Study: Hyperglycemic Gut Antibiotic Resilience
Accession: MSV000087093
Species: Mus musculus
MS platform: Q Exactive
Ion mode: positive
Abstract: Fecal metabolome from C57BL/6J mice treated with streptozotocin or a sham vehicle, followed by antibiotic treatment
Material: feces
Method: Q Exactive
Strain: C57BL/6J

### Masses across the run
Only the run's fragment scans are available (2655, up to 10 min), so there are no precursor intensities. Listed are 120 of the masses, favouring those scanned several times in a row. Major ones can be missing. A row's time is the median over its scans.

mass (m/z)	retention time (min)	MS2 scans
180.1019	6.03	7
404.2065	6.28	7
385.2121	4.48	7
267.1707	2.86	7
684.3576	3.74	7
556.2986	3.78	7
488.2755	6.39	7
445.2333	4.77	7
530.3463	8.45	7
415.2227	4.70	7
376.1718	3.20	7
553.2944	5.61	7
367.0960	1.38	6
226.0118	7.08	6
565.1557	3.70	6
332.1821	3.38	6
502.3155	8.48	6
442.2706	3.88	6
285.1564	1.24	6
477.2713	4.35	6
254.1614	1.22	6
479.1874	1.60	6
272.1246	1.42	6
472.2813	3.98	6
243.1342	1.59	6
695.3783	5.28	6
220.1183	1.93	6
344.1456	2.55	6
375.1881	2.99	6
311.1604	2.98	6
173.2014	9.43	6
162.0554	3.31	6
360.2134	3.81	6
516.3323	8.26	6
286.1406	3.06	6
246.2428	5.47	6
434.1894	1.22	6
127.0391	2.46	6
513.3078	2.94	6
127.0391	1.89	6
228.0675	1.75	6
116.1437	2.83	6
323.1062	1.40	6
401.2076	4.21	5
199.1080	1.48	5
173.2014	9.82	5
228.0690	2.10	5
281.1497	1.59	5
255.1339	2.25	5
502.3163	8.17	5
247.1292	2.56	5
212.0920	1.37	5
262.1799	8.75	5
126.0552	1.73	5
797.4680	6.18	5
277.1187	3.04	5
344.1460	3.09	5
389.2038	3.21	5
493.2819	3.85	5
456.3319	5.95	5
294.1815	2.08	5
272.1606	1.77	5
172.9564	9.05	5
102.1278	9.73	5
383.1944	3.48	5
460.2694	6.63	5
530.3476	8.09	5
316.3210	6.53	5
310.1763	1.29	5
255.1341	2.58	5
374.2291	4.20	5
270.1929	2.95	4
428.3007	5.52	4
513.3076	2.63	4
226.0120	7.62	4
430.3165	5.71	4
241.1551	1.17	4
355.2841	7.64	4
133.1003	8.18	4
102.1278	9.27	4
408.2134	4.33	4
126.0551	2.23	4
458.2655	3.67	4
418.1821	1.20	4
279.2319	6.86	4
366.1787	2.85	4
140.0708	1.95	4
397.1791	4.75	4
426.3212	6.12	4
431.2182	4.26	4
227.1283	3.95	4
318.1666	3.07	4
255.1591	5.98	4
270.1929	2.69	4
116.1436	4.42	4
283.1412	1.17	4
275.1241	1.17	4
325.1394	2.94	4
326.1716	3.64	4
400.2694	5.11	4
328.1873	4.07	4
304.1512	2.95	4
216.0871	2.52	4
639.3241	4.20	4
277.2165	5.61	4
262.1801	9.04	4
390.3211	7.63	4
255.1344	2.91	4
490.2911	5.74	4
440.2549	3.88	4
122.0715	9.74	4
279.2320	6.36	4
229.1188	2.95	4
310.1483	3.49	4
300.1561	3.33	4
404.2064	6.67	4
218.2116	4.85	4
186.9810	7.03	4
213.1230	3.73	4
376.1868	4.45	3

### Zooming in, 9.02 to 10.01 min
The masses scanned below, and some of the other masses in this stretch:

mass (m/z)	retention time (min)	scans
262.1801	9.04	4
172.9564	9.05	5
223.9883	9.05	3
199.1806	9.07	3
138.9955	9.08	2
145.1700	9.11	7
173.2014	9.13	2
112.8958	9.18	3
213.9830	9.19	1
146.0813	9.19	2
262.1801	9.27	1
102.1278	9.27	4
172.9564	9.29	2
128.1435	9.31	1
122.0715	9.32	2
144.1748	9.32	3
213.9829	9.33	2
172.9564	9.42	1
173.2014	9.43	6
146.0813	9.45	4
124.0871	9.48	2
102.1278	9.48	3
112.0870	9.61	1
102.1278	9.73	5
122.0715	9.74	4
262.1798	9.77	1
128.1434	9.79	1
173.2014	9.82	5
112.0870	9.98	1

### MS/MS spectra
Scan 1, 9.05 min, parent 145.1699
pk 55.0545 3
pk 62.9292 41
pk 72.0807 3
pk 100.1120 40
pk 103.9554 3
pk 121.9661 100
Likely formula C8H20N2 ([M+H]+, ion C8H21N2+). Some main peaks are unassigned, so the spectrum may be mixed.

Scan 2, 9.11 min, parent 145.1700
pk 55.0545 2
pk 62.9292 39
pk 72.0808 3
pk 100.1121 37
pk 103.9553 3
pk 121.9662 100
Likely formula C8H20N2 ([M+H]+, ion C8H21N2+). Some main peaks are unassigned, so the spectrum may be mixed.

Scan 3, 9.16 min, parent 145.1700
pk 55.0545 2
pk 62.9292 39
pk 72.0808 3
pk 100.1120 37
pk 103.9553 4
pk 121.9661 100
Likely formula C8H20N2 ([M+H]+, ion C8H21N2+). Some main peaks are unassigned, so the spectrum may be mixed.

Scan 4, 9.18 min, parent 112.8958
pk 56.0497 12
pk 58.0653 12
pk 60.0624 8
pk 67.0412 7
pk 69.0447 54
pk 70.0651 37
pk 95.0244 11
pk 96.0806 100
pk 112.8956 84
Formula: undetermined. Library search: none.

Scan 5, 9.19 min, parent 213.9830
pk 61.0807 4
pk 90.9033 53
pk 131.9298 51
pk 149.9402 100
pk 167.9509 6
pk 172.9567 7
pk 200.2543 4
Reads as inorganic or metal-containing ion.

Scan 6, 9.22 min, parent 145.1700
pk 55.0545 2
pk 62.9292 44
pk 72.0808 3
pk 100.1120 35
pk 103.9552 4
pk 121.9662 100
Likely formula C8H20N2 ([M+H]+, ion C8H21N2+). Some main peaks are unassigned, so the spectrum may be mixed.

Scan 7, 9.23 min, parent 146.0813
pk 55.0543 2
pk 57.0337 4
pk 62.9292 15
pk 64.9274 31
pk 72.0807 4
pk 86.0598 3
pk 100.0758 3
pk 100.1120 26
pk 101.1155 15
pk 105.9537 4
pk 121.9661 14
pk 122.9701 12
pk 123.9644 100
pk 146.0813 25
Ion formula probably C6H12NO3+. This spectrum alone may not be enough to confirm it. Some main peaks are unassigned, so the spectrum may be mixed.

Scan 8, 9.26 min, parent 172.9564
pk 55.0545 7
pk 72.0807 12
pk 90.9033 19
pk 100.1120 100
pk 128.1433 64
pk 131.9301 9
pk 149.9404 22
Formula: undetermined. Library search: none.

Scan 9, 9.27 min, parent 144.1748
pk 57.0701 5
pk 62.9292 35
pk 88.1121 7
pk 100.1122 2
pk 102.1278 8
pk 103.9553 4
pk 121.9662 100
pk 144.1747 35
Ion formula probably C9H22N+. Some main peaks are unassigned, so the spectrum may be mixed.

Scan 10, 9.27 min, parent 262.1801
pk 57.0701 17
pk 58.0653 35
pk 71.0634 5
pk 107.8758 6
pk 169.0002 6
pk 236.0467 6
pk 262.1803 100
Ion formula C16H24NO2+; adduct and structure open.
Ranked candidates:
  0.27 Axomadol, COc1cccc(C2(O)CC(O)CCC2CN(C)C)c1 as [M+H-H2O]+
  0.03 C#CCOc1ccccc1OCCCNC(C)(C)C as [M+H]+ (in silico)
  0.70 none of these
Assigned peaks:
  262.1803 precursor
  58.0653 C3H8N+
  57.0701 C4H9+

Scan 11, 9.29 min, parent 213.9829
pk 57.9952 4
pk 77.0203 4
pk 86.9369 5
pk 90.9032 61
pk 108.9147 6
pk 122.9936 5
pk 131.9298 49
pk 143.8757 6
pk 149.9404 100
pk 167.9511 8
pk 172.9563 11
Reads as inorganic or metal-containing ion.

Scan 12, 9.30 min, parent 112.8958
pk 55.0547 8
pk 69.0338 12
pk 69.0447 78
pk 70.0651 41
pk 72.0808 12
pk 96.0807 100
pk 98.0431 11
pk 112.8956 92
Formula: undetermined. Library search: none.

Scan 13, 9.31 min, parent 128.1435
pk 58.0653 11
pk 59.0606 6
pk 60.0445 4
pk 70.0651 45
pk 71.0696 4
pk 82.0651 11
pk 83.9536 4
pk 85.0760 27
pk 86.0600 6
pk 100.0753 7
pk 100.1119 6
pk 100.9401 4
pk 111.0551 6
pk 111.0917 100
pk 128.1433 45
Likely formula C8H17N ([M+H]+, ion C8H18N+). Some main peaks are unassigned, so the spectrum may be mixed.

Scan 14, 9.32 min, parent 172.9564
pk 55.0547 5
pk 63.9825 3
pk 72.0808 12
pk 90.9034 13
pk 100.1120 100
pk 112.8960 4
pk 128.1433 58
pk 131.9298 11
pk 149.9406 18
Formula: undetermined. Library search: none.

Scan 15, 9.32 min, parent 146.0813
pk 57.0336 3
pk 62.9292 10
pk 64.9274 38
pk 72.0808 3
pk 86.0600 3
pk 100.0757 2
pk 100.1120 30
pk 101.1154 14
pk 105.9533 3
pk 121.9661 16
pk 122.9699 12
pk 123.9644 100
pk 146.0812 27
Ion formula probably C6H12NO3+. This spectrum alone may not be enough to confirm it. Some main peaks are unassigned, so the spectrum may be mixed.

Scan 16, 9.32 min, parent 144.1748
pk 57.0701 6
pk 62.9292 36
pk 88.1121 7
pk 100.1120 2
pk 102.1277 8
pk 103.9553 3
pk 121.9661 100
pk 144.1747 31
Ion formula probably C9H22N+. Some main peaks are unassigned, so the spectrum may be mixed.

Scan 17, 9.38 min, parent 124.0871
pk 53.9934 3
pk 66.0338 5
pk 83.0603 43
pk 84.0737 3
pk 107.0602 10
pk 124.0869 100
Ion formula C6H10N3+; adduct and structure open.
Assigned peaks:
  124.0869 precursor
  107.0602 C6H7N2+ (NH3 lost)
  83.0603 C4H7N2+ (C2H3N lost)
  66.0338 C4H4N+ (C2H6N2 lost)

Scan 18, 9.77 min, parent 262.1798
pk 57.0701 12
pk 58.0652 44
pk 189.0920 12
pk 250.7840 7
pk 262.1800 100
Ion formula probably C16H24NO2+.
Assigned peaks:
  262.1800 precursor
  58.0652 C3H8N+
  57.0701 C4H9+

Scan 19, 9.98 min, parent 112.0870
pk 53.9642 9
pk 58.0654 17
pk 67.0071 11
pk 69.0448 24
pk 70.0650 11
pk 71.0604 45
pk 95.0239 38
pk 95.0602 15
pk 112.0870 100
Ion formula C5H10N3+; adduct and structure open.
Assigned peaks:
  112.0870 precursor
  95.0602 C5H7N2+ (NH3 lost)
  71.0604 C3H7N2+ (C2H3N lost)
  70.0650 C4H8N+ (CH2N2 lost)
  69.0448 C3H5N2+ (C2H5N lost)
  58.0654 C3H8N+ (C2H2N2 lost)

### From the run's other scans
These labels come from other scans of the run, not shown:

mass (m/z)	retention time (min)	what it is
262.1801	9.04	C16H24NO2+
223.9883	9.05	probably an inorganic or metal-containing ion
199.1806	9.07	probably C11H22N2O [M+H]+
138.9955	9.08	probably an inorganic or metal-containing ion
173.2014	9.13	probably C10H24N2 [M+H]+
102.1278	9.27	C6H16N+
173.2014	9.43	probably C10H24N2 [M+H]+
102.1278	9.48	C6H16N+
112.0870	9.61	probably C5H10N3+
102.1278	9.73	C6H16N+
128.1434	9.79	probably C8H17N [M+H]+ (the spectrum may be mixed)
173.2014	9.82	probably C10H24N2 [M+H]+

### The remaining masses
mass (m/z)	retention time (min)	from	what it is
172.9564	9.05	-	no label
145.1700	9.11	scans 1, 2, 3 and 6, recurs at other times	probably C8H20N2 [M+H]+ (the spectrum may be mixed) (perhaps background, or a peak's tail)
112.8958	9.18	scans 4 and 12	no label
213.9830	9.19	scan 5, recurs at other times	probably an inorganic or metal-containing ion (perhaps background, or a peak's tail)
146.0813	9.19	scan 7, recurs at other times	tentatively C6H12NO3+ (the spectrum may be mixed) (perhaps background, or a peak's tail)
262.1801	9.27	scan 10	C16H24NO2+
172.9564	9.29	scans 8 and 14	no label
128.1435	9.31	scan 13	probably C8H17N [M+H]+ (the spectrum may be mixed)
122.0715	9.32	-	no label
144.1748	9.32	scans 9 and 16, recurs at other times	tentatively C9H22N+ (the spectrum may be mixed) (perhaps background, or a peak's tail)
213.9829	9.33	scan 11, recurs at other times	probably an inorganic or metal-containing ion (perhaps background, or a peak's tail)
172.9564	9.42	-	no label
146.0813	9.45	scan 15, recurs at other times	tentatively C6H12NO3+ (the spectrum may be mixed) (perhaps background, or a peak's tail)
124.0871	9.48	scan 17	C6H10N3+
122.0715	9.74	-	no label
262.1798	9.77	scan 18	tentatively C16H24NO2+
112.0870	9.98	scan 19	C5H10N3+